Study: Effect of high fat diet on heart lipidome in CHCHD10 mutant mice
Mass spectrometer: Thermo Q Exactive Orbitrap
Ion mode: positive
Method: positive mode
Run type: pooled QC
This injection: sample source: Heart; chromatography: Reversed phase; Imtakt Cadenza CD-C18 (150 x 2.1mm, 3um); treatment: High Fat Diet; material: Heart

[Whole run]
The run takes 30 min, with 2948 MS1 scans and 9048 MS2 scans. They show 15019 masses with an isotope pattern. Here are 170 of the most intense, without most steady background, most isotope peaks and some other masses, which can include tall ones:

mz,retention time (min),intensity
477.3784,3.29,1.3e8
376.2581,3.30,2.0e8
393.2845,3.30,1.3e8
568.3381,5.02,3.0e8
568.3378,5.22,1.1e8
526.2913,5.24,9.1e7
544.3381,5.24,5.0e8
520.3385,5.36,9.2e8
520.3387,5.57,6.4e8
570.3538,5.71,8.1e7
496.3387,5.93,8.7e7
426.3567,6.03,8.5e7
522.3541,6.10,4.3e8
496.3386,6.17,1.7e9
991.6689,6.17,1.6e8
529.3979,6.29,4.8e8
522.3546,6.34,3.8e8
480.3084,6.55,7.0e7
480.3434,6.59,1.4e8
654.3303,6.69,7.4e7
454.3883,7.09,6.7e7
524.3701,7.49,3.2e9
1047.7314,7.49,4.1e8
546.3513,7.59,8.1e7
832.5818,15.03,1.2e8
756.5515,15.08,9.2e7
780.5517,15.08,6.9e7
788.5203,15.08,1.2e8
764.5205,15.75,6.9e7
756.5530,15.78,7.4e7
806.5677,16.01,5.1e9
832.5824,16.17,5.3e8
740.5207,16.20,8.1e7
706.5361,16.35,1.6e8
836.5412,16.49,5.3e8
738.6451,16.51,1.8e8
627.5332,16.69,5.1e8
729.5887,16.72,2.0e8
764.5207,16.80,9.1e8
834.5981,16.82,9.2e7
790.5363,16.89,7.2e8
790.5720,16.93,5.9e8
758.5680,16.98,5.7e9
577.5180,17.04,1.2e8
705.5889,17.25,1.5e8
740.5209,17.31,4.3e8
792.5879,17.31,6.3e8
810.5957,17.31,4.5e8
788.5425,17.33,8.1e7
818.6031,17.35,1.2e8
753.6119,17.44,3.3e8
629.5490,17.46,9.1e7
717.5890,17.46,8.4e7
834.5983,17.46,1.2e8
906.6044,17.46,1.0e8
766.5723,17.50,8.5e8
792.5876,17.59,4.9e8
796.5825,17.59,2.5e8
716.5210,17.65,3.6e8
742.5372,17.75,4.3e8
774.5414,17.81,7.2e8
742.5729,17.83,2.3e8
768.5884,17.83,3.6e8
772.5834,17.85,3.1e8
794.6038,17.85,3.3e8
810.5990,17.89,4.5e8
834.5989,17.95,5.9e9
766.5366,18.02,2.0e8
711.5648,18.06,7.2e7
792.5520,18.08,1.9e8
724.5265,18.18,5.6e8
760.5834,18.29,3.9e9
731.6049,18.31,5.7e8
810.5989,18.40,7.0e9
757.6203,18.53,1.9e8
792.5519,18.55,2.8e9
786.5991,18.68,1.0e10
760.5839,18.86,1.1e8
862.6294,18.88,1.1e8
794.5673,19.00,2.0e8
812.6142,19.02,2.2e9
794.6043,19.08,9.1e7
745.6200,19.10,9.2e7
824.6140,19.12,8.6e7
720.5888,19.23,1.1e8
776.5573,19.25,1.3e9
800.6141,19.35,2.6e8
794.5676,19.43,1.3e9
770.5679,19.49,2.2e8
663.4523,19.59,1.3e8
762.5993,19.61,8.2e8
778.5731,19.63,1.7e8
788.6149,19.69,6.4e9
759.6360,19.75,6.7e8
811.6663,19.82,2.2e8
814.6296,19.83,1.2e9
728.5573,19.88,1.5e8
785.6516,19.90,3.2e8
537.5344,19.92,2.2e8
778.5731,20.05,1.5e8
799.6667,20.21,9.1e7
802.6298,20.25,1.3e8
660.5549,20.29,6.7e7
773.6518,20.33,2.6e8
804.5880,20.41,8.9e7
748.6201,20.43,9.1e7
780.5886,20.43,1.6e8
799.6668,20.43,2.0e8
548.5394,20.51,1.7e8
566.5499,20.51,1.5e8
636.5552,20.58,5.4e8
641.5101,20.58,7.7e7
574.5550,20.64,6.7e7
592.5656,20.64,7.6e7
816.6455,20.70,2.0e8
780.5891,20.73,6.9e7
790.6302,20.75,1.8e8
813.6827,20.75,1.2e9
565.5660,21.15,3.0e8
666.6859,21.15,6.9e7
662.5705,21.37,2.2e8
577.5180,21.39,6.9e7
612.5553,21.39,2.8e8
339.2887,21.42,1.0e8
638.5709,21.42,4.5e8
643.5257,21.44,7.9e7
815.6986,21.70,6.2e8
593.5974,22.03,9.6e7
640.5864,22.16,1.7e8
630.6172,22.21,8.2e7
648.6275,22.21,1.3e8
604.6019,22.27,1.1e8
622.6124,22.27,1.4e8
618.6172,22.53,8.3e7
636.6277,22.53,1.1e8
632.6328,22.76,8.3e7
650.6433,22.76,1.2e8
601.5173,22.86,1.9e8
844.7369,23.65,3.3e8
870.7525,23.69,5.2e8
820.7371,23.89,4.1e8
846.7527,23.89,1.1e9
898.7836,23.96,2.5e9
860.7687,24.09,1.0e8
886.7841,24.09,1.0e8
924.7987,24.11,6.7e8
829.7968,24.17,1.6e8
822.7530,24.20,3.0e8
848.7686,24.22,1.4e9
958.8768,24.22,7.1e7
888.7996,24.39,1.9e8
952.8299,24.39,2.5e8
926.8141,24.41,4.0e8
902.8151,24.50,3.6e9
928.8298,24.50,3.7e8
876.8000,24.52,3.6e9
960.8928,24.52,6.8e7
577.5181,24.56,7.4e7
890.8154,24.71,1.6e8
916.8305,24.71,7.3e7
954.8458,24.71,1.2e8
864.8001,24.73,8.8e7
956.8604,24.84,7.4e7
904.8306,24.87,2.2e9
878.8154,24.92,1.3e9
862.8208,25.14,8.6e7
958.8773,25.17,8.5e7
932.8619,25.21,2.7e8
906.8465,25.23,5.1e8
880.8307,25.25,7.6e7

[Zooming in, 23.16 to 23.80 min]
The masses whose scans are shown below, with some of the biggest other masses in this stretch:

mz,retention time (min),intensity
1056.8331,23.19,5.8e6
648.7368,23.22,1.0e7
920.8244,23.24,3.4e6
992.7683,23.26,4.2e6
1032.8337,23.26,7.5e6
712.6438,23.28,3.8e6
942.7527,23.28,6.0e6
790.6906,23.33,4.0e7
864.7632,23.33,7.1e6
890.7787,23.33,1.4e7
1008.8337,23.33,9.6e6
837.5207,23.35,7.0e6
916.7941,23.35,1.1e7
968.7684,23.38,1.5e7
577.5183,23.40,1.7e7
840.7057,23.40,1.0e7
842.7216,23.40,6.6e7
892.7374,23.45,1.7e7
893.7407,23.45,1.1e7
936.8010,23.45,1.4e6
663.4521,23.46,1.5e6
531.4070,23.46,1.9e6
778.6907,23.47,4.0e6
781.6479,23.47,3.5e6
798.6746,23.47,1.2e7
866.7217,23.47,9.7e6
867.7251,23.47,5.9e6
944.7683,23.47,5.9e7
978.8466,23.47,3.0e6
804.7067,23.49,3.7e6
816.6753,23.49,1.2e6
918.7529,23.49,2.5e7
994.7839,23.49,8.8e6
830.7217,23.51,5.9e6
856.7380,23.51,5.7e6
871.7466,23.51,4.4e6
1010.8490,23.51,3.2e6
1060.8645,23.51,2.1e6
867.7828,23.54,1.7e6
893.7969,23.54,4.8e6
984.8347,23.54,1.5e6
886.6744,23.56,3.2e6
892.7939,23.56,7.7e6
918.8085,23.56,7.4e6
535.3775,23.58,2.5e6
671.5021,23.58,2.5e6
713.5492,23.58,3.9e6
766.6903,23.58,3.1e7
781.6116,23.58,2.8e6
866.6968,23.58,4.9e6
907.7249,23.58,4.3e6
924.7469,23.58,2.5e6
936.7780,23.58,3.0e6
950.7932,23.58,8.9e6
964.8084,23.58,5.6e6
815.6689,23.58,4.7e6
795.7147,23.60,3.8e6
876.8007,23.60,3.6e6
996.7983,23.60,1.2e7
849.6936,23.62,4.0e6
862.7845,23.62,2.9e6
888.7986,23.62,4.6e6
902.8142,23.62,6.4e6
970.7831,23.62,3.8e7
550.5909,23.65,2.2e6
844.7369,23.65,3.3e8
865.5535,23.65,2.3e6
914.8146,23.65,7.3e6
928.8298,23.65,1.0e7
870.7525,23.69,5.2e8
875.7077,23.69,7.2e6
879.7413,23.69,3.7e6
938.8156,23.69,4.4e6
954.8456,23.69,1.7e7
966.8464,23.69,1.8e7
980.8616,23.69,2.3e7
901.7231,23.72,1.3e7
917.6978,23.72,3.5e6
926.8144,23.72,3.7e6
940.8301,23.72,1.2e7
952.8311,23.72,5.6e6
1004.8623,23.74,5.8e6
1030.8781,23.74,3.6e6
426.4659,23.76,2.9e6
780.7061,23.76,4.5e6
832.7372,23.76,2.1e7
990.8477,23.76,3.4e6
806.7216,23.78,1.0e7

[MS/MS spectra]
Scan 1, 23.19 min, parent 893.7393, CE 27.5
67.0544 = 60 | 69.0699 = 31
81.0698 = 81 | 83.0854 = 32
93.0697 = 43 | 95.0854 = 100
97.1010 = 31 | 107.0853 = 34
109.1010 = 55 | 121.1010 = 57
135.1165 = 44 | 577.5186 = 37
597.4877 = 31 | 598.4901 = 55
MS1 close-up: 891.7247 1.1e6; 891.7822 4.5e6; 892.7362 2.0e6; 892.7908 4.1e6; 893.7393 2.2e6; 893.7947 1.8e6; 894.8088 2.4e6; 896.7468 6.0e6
Best ion formula, uncertain: C57H98NO6+.

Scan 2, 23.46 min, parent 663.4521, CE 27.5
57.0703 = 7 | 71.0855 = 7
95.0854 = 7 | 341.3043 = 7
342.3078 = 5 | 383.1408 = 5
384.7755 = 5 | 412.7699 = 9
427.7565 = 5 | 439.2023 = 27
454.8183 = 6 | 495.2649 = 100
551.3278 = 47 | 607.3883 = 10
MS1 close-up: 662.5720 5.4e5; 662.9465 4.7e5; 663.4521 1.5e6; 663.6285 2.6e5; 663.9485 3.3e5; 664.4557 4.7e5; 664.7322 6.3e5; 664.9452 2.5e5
Likely Tris(2,4-di-tert-butylphenyl)phosphate, CC(C)(C)c1ccc(OP(=O)(Oc2ccc(C(C)(C)C)cc2C(C)(C)C)Oc2ccc(C(C)(C)C)cc2C(C)(C)C)c(C(C)(C)C)c1 or a close isomer (C42H63O4P, [M+H]+). Confidence 0.71.
Assigned peaks:
607.3883 C38H56O4P+ (C4H8 lost)
551.3278 C34H48O4P+
495.2649 C30H40O4P+
439.2023 C26H32O4P+
383.1408 C22H24O4P+
95.0854 C7H11+
71.0855 C5H11+
57.0703 C4H9+
Structure candidates for C42H63O4P [M+H]+, most likely first:
Tris(2,4-di-tert-butylphenyl)phosphate, CC(C)(C)c1ccc(OP(=O)(Oc2ccc(C(C)(C)C)cc2C(C)(C)C)Oc2ccc(C(C)(C)C)cc2C(C)(C)C)c(C(C)(C)C)c1 0.38
tris(3,5-ditert-butylphenyl) phosphate, CC(C)(C)c1cc(OP(=O)(Oc2cc(C(C)(C)C)cc(C(C)(C)C)c2)Oc2cc(C(C)(C)C)cc(C(C)(C)C)c2)cc(C(C)(C)C)c1 0.04
other 0.58

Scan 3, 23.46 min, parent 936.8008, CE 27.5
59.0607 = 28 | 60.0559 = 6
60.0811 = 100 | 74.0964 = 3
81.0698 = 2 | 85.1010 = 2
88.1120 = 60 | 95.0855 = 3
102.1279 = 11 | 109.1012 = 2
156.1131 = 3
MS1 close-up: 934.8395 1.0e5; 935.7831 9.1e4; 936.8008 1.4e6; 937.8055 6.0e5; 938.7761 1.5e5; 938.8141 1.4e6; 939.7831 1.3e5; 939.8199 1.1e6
Fragments with one fitting formula: 102.1279 C6H16N+, 88.1120 C5H14N+, 60.0811 C3H10N+, 59.0607 C2H7N2+. Formula: undetermined. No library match.

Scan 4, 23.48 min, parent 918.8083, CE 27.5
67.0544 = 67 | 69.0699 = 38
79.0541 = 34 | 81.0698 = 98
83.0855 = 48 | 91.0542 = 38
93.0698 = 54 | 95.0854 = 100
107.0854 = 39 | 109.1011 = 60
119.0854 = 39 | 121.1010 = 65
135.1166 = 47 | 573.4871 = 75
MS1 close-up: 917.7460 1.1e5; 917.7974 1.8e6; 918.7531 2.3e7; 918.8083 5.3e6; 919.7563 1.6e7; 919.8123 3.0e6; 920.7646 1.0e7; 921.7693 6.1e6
Ion C57H108NO7+, likely [M+NH4]+ of C57H104O7; structure open. Confidence 0.79. The spectrum may be mixed.
Assigned peaks:
573.4871 C37H65O4+
135.1166 C10H15+
121.1010 C9H13+
119.0854 C9H11+
109.1011 C8H13+
107.0854 C8H11+
95.0854 C7H11+
93.0698 C7H9+
91.0542 C7H7+
83.0855 C6H11+
81.0698 C6H9+
79.0541 C6H7+
69.0699 C5H9+
67.0544 C5H7+

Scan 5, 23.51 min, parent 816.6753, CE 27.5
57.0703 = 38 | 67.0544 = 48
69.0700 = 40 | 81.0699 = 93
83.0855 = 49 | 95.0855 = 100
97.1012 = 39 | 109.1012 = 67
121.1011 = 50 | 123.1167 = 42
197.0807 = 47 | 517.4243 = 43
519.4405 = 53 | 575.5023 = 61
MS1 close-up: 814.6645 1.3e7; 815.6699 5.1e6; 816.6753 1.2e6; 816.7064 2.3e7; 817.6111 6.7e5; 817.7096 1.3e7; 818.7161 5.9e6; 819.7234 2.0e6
Fragments with one fitting formula: 123.1167 C9H15+, 121.1011 C9H13+, 109.1012 C8H13+, 97.1012 C7H13+, 95.0855 C7H11+, 83.0855 C6H11+, 81.0699 C6H9+, 69.0700 C5H9+, 67.0544 C5H7+, 57.0703 C4H9+. Formula: undetermined. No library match. The spectrum may be mixed.

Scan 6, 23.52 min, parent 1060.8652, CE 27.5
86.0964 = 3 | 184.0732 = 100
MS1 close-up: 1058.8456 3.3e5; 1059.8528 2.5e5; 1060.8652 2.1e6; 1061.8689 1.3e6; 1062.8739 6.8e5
Ion C64H119NO8P+, likely [M+H]+ of C64H118NO8P; structure open. Confidence 0.86.

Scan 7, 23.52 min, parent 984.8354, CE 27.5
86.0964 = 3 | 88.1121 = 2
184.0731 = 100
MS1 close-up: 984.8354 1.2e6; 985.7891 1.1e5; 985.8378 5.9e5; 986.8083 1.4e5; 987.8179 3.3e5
A weak lead: PC 50:1, C58H114NO8P, [M+H]+. Confidence 0.68.

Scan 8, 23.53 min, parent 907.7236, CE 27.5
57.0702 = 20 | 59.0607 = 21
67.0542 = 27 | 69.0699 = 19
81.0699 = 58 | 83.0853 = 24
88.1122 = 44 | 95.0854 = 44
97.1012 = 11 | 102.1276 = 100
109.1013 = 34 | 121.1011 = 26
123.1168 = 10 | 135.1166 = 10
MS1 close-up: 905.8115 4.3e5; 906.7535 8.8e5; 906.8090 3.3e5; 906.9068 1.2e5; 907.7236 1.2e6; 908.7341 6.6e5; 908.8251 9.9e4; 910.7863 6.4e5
Fragments with one fitting formula: 135.1166 C10H15+, 123.1168 C9H15+, 121.1011 C9H13+, 109.1013 C8H13+, 102.1276 C6H16N+, 97.1012 C7H13+, 95.0854 C7H11+, 88.1122 C5H14N+, 83.0853 C6H11+, 81.0699 C6H9+, 69.0699 C5H9+, 67.0542 C5H7+, 59.0607 C2H7N2+, 57.0702 C4H9+. Formula: undetermined. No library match.

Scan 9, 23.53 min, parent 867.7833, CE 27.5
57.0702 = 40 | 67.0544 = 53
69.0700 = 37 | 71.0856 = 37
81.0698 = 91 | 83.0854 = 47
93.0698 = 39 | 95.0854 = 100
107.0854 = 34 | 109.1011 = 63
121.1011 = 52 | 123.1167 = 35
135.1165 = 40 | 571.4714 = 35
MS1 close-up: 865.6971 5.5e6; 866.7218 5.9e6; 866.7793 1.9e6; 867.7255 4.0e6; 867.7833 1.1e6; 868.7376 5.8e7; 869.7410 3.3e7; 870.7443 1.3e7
Fragments with one fitting formula: 135.1165 C10H15+, 123.1167 C9H15+, 121.1011 C9H13+, 109.1011 C8H13+, 107.0854 C8H11+, 95.0854 C7H11+, 93.0698 C7H9+, 83.0854 C6H11+, 81.0698 C6H9+, 71.0856 C5H11+, 69.0700 C5H9+, 67.0544 C5H7+, 57.0702 C4H9+. Formula: undetermined. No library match. The spectrum may be mixed.

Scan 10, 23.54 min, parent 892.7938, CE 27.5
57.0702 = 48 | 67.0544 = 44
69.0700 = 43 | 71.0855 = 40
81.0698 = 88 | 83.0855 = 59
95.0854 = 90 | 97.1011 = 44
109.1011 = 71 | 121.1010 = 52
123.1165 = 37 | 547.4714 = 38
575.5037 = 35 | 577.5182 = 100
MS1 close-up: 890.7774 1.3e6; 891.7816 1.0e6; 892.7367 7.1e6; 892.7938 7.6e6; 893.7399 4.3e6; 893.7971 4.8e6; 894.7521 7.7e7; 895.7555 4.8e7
Best ion formula, uncertain: C55H106NO7+.
Assigned peaks:
577.5182 C37H69O4+
575.5037 C37H67O4+
547.4714 C35H63O4+
123.1165 C9H15+
121.1010 C9H13+
109.1011 C8H13+
97.1011 C7H13+
95.0854 C7H11+
83.0855 C6H11+
81.0698 C6H9+
71.0855 C5H11+
69.0700 C5H9+
67.0544 C5H7+
57.0702 C4H9+

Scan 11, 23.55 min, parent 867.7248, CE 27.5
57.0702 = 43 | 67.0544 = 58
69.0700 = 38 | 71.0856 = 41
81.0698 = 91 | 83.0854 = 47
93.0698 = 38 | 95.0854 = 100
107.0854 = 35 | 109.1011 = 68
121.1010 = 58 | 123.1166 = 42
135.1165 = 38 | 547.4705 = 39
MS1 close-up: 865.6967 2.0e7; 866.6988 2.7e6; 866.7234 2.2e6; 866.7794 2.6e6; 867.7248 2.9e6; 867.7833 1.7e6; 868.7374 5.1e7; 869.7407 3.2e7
The ion is C55H96NO6+. Confidence 0.97. Likely class: Glycerolipids. What was isolated is the M+1 isotope of that ion.

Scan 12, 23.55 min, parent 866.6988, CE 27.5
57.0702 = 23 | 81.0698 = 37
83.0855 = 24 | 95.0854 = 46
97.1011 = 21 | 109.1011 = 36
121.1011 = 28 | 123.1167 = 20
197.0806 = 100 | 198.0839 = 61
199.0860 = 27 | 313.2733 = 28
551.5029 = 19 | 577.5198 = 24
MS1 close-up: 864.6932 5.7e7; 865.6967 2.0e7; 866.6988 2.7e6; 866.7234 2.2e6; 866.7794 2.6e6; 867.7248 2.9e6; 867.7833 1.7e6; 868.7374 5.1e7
Fragments with one fitting formula: 123.1167 C9H15+, 121.1011 C9H13+, 109.1011 C8H13+, 97.1011 C7H13+, 95.0854 C7H11+, 83.0855 C6H11+, 81.0698 C6H9+, 57.0702 C4H9+. Formula: undetermined. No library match. The spectrum may be mixed.

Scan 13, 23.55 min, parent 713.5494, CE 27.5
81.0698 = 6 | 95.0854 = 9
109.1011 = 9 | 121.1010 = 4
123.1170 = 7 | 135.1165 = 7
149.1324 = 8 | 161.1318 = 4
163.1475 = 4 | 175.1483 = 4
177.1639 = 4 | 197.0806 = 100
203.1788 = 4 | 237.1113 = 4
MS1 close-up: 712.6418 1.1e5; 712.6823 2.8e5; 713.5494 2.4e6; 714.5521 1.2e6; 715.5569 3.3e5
Best ion formula, uncertain: C48H73O4+. Confidence 0.55.
Assigned peaks:
237.1113 C13H17O4+
197.0806 C10H13O4+
163.1475 C12H19+
149.1324 C11H17+
135.1165 C10H15+
123.1170 C9H15+
109.1011 C8H13+
95.0854 C7H11+
81.0698 C6H9+

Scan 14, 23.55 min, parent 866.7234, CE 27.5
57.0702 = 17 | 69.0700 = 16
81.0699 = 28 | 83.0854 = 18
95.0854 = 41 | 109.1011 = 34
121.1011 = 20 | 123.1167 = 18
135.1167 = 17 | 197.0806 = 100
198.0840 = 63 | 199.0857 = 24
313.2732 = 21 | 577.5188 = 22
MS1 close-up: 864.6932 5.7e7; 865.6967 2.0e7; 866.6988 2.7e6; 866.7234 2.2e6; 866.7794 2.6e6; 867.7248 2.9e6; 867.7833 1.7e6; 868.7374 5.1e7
Fragments with one fitting formula: 135.1167 C10H15+, 123.1167 C9H15+, 121.1011 C9H13+, 109.1011 C8H13+, 95.0854 C7H11+, 83.0854 C6H11+, 81.0699 C6H9+, 69.0700 C5H9+, 57.0702 C4H9+. Formula: undetermined. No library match. The spectrum may be mixed.

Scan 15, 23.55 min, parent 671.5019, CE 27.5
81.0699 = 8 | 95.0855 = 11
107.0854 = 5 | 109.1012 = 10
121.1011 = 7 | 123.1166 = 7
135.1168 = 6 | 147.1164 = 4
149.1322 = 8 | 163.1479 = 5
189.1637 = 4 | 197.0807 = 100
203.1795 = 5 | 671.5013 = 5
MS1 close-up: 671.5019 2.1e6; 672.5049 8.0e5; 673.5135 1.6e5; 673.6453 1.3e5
Formula candidates: C45H67O4+, score 0.76. The first would be C45H66O4 as [M+H]+. Under C45H67O4+: assigned product ions: 203.1795 C15H23+, 197.0807 C10H13O4+, 189.1637 C14H21+, 163.1479 C12H19+, 149.1322 C11H17+, 147.1164 C11H15+, 135.1168 C10H15+, 123.1166 C9H15+, 121.1011 C9H13+, 109.1012 C8H13+, 107.0854 C8H11+, 95.0855 C7H11+, 81.0699 C6H9+. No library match.

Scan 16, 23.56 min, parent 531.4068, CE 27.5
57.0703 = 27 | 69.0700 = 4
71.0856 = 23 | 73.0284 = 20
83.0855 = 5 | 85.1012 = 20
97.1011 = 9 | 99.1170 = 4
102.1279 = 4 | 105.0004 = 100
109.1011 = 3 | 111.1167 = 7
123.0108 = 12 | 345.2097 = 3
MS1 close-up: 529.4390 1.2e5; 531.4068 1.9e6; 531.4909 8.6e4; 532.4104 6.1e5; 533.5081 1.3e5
Likely CCCCCCCCCCCCOC(=O)CCSCCC(=O)OCCCCCCC(O)CCCCC or a close isomer (C30H58O5S, [M+H]+). Confidence 0.86. Likely class: Carboxylic acids and derivatives.
Assigned peaks:
123.0108 C3H7O3S+
111.1167 C8H15+
105.0004 C3H5O2S+
99.1170 C7H15+
97.1011 C7H13+
85.1012 C6H13+
83.0855 C6H11+
73.0284 C3H5O2+
71.0856 C5H11+
69.0700 C5H9+
57.0703 C4H9+

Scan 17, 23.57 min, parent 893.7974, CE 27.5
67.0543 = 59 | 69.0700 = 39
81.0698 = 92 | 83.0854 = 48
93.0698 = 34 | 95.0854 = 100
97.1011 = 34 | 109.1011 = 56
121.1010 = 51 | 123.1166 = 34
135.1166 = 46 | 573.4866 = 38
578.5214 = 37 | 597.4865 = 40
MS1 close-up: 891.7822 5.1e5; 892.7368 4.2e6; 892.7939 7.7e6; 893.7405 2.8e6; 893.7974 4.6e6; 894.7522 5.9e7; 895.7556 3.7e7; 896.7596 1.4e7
Best ion formula, uncertain: C55H106NO7+.

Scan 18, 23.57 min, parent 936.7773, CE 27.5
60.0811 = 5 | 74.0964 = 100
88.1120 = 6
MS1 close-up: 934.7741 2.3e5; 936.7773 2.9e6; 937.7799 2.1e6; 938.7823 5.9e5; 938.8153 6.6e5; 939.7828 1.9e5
Fragments with one fitting formula: 88.1120 C5H14N+, 74.0964 C4H12N+, 60.0811 C3H10N+. Formula: undetermined. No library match.

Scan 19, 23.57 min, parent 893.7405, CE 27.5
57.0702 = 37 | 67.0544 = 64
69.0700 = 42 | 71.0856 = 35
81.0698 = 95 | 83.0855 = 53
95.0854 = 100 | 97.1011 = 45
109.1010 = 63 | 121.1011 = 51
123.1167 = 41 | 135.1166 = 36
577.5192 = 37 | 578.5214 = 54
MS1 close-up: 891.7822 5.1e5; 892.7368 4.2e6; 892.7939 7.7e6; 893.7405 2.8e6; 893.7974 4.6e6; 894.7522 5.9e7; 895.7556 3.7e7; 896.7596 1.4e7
Best ion formula, uncertain: C57H98NO6+. The spectrum may be mixed.

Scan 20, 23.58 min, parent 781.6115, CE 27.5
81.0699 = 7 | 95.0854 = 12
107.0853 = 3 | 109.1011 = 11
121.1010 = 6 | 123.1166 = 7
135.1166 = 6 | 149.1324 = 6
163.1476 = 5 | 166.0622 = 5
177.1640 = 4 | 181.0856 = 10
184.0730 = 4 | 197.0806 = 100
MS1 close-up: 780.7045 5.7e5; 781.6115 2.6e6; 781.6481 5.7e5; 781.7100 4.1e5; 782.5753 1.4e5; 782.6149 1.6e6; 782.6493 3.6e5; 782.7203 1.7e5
Fragments with one fitting formula: 149.1324 C11H17+, 135.1166 C10H15+, 123.1166 C9H15+, 121.1010 C9H13+, 109.1011 C8H13+, 95.0854 C7H11+, 81.0699 C6H9+. Formula: undetermined. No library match.

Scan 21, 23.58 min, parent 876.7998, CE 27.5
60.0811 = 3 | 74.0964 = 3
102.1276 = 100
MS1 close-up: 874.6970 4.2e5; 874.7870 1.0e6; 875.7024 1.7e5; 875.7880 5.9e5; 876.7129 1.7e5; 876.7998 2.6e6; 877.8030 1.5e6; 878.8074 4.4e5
Best ion formula, uncertain: C55H106NO6+. Confidence 0.59.

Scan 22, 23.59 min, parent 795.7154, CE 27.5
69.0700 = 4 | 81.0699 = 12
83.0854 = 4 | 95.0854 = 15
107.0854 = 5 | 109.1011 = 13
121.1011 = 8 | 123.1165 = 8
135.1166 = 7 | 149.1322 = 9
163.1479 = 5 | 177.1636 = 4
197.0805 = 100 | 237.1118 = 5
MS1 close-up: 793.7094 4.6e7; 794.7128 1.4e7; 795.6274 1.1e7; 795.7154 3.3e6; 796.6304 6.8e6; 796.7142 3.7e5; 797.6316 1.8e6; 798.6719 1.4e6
Best ion formula, uncertain: C48H95N2O6+. This ion alone may not settle the call. Confidence 0.54. The spectrum may be mixed.
Assigned peaks:
237.1118 C13H17O4+
197.0805 C10H13O4+
177.1636 C13H21+
163.1479 C12H19+
149.1322 C11H17+
135.1166 C10H15+
123.1165 C9H15+
121.1011 C9H13+
109.1011 C8H13+
107.0854 C8H11+
95.0854 C7H11+
83.0854 C6H11+
81.0699 C6H9+
69.0700 C5H9+

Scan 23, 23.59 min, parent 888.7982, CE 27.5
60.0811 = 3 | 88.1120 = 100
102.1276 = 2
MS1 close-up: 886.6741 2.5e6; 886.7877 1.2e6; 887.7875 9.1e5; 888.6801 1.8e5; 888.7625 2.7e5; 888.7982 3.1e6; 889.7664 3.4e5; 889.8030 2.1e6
Best ion formula, uncertain: C56H106NO6+. Confidence 0.83. Likely class: Glycerolipids.

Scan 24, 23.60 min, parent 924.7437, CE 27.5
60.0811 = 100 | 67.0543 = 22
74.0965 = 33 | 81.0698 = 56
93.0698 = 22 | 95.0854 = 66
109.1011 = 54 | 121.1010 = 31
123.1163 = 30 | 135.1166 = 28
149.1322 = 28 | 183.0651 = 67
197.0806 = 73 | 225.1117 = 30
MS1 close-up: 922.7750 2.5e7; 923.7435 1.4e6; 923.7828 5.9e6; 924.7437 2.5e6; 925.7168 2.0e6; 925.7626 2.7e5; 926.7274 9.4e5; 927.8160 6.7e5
Best ion formula, uncertain: C61H98NO5+. This ion alone may not settle the call. Confidence 0.70.
Assigned peaks:
225.1117 C12H17O4+
197.0806 C10H13O4+
183.0651 C9H11O4+
149.1322 C11H17+
135.1166 C10H15+
123.1163 C9H15+
121.1010 C9H13+
109.1011 C8H13+
95.0854 C7H11+
93.0698 C7H9+
81.0698 C6H9+
74.0965 C4H12N+
67.0543 C5H7+
60.0811 C3H10N+

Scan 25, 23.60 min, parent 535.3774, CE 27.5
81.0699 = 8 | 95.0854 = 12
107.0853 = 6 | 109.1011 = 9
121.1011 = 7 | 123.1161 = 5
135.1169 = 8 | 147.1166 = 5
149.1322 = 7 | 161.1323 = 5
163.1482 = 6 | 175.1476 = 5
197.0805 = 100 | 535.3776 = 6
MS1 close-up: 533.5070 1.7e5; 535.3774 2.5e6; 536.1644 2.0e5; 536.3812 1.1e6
Best ion formula, uncertain: C35H51O4+. Confidence 0.59.
Assigned peaks:
535.3776 precursor
197.0805 C10H13O4+
175.1476 C13H19+
163.1482 C12H19+
161.1323 C12H17+
149.1322 C11H17+
147.1166 C11H15+
135.1169 C10H15+
123.1161 C9H15+
121.1011 C9H13+
109.1011 C8H13+
107.0853 C8H11+
95.0854 C7H11+
81.0699 C6H9+

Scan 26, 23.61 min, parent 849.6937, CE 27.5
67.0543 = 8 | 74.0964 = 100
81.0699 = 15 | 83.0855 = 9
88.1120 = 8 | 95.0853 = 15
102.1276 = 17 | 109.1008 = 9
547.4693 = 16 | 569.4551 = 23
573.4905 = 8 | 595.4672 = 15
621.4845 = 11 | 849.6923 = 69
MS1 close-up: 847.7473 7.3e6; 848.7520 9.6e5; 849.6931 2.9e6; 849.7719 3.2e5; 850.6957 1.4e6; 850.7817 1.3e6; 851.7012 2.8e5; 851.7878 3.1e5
The ion is C53H94NaO6+.

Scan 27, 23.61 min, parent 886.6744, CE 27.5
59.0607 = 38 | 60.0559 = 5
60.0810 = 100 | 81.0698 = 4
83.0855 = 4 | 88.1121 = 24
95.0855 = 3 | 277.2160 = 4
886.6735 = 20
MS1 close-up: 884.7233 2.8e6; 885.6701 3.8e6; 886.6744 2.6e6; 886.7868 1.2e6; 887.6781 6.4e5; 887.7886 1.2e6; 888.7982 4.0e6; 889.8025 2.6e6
Fragments with one fitting formula: 88.1121 C5H14N+, 60.0810 C3H10N+, 59.0607 C2H7N2+. Formula: undetermined. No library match.

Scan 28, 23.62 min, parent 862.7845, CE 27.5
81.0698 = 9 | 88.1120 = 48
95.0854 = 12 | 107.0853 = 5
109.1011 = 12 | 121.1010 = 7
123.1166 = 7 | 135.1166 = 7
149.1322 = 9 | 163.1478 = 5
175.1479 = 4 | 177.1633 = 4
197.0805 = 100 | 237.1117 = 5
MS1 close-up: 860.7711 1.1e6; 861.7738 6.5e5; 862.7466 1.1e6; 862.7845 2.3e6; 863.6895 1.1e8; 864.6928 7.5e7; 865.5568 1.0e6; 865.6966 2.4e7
Fragments with one fitting formula: 163.1478 C12H19+, 149.1322 C11H17+, 135.1166 C10H15+, 123.1166 C9H15+, 121.1010 C9H13+, 109.1011 C8H13+, 95.0854 C7H11+, 88.1120 C5H14N+, 81.0698 C6H9+. Formula: undetermined. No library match.

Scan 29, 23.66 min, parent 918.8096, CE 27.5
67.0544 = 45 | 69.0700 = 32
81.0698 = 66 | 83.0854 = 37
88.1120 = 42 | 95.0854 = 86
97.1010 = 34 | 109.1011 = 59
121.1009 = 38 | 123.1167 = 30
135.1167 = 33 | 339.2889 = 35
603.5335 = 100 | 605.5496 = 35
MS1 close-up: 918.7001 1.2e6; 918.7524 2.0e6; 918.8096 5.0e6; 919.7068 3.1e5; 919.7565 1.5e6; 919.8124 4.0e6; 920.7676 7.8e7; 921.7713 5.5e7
Best ion formula, uncertain: C57H108NO7+. Confidence 0.80.
Assigned peaks:
605.5496 C39H73O4+
603.5335 C39H71O4+
339.2889 C21H39O3+
135.1167 C10H15+
123.1167 C9H15+
121.1009 C9H13+
109.1011 C8H13+
97.1010 C7H13+
95.0854 C7H11+
83.0854 C6H11+
81.0698 C6H9+
69.0700 C5H9+
67.0544 C5H7+

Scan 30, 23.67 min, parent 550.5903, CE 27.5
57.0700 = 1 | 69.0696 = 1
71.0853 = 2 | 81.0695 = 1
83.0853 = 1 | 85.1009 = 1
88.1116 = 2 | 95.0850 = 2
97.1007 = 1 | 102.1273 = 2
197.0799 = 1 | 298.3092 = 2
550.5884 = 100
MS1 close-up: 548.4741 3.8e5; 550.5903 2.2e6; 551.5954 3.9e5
Best ion formula, uncertain: C37H76NO+. The call may need more than this one scan. Confidence 0.63.
Assigned peaks:
550.5884 precursor
298.3092 C19H40NO+
102.1273 C6H16N+
97.1007 C7H13+
95.0850 C7H11+
88.1116 C5H14N+
85.1009 C6H13+
83.0853 C6H11+
81.0695 C6H9+
71.0853 C5H11+
69.0696 C5H9+
57.0700 C4H9+

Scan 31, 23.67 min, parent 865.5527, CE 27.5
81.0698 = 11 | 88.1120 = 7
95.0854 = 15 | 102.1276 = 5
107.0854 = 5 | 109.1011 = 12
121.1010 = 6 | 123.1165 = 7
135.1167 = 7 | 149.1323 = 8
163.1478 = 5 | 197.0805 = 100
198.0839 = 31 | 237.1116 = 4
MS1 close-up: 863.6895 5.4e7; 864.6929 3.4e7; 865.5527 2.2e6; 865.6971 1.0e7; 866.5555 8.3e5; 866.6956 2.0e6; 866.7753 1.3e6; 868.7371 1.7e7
Fragments with one fitting formula: 163.1478 C12H19+, 149.1323 C11H17+, 135.1167 C10H15+, 123.1165 C9H15+, 121.1010 C9H13+, 109.1011 C8H13+, 95.0854 C7H11+, 88.1120 C5H14N+, 81.0698 C6H9+. Formula: undetermined. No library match. The spectrum may be mixed.

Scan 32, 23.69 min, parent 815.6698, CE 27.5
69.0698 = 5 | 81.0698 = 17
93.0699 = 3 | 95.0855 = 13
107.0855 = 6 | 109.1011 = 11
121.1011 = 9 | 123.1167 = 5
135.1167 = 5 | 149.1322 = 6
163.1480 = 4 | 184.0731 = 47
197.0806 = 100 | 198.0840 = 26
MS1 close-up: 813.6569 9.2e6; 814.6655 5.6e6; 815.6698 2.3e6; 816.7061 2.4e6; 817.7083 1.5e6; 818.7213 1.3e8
Fragments with one fitting formula: 149.1322 C11H17+, 135.1167 C10H15+, 123.1167 C9H15+, 121.1011 C9H13+, 109.1011 C8H13+, 107.0855 C8H11+, 95.0855 C7H11+, 81.0698 C6H9+, 69.0698 C5H9+. Formula: undetermined. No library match.

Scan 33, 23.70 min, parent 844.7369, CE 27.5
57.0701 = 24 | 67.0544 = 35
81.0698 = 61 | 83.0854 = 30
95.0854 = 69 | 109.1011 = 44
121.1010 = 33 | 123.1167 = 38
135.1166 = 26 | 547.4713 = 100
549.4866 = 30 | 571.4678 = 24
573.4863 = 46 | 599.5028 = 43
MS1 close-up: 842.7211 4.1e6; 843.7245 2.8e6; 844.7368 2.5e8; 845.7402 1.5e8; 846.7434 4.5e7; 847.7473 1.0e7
[M+NH4]+ of TG 50:4, C53H94O6 (rule-based lipid annotation). Sum composition; the individual chains are not resolved.
Assigned peaks:
599.5028 C39H67O4+
573.4863 C37H65O4+
549.4866 C35H65O4+
547.4713 C35H63O4+
135.1166 C10H15+
123.1167 C9H15+
121.1010 C9H13+
109.1011 C8H13+
95.0854 C7H11+
83.0854 C6H11+
81.0698 C6H9+
67.0544 C5H7+
57.0701 C4H9+

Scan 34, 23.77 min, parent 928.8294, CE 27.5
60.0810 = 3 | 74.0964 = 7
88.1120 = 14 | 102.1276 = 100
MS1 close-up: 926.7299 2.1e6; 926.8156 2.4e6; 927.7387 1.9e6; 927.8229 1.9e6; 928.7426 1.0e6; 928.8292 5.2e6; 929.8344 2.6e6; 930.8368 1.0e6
Best ion formula, uncertain: C59H110NO6+. This scan alone may not settle the call. Confidence 0.80.

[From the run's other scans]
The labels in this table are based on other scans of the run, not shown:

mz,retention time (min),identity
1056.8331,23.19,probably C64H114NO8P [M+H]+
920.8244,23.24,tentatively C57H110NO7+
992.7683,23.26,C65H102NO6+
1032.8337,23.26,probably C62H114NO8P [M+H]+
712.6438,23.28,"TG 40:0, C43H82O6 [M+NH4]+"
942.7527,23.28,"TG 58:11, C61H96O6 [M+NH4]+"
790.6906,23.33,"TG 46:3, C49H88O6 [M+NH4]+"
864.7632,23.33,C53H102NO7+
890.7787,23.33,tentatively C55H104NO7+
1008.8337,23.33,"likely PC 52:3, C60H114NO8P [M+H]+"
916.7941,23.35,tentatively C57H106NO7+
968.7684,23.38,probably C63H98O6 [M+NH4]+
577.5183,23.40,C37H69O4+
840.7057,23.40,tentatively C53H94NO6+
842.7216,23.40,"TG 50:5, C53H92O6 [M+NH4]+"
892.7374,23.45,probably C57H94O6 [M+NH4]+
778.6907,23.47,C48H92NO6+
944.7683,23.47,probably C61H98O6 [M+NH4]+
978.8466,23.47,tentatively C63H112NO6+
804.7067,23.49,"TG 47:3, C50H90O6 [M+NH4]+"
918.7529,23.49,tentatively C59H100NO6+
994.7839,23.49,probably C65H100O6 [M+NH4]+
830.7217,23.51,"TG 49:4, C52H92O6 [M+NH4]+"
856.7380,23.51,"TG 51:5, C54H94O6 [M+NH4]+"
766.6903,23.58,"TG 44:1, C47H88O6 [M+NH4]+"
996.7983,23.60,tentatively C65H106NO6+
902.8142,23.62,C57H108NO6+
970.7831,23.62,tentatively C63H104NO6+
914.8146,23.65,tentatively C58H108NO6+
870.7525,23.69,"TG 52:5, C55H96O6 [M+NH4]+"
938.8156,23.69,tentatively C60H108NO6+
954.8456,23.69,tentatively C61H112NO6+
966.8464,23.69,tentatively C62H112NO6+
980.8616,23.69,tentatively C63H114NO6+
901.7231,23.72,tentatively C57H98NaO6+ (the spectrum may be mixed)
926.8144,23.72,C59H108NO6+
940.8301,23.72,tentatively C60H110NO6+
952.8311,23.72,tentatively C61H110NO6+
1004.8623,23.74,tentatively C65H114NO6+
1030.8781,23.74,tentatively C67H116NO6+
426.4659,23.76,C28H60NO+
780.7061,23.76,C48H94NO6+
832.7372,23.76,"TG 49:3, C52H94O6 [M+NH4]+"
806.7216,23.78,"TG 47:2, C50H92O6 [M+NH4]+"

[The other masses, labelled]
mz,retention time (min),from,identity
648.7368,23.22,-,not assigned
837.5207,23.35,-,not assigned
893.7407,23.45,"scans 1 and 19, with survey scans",probably an isotope peak of 892.7374
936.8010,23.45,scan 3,not assigned
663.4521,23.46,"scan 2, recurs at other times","likely Tris(2,4-di-tert-butylphenyl)phosphate or an isomer, C42H63O4P [M+H]+, usually a lab contaminant (perhaps background, or a peak's tail)"
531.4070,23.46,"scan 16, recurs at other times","likely CCCCCCCCCCCCOC(=O)CCSCCC(=O)OCCCCCCC(O)CCCCC or an isomer, C30H58O5S [M+H]+, usually a lab contaminant (perhaps background, or a peak's tail)"
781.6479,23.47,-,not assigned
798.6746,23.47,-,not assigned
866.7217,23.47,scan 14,not assigned
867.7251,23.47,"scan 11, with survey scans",probably an isotope peak of 866.7217
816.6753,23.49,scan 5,not assigned
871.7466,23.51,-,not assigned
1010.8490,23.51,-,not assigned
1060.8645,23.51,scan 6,probably C64H118NO8P [M+H]+
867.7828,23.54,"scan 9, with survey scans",probably an isotope peak of 866.7776
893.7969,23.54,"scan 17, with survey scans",probably an isotope peak of 892.7939
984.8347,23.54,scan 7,"tentatively PC 50:1, C58H114NO8P [M+H]+"
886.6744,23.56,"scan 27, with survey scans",probably an isotope peak of 885.6702
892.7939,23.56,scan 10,tentatively C55H106NO7+
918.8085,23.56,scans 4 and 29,probably C57H104O7 [M+NH4]+ (the spectrum may be mixed)
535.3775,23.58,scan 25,tentatively C35H51O4+
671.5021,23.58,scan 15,not assigned
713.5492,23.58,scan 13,tentatively C48H73O4+
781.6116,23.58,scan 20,not assigned
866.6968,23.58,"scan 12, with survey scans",probably an isotope peak of 863.6897
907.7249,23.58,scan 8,not assigned
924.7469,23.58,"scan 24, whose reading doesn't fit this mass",not assigned
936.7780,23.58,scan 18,not assigned
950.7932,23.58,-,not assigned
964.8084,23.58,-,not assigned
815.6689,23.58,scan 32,not assigned
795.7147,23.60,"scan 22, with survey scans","probably an isotope peak of 792.7058, and not the ion that its scan alone suggests"
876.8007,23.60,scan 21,tentatively C55H106NO6+
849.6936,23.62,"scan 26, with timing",probably [M+Na]+ of the molecule that gives 844.7369 (TG 50:4)
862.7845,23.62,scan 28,not assigned
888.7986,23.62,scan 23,tentatively C56H106NO6+
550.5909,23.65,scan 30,tentatively C37H76NO+
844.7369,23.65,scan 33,"TG 50:4, C53H94O6 [M+NH4]+"
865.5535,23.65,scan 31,not assigned
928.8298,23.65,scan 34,tentatively C59H110NO6+
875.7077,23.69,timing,probably [M+Na]+ of the molecule that gives 870.7525 (TG 52:5)
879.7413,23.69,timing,probably [M+H]+ of the molecule that gives 901.7231 (tentatively C57H98O6)
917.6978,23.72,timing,probably [M+K]+ of the molecule that gives 901.7231 (tentatively C57H98O6)
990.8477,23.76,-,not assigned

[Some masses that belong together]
- At 23.65 min, 2 masses probably come from one molecule, TG 50:4 (C53H94O6): 844.7369 [M+NH4]+ and 849.6936 [M+Na]+.
- At 23.69 min, 2 masses probably come from one molecule, TG 52:5 (C55H96O6): 870.7525 [M+NH4]+ and 875.7077 [M+Na]+.
- At 23.72 min, 3 masses probably come from one molecule, C57H98O6: 901.7231 [M+Na]+, 879.7413 [M+H]+ and 917.6978 [M+K]+.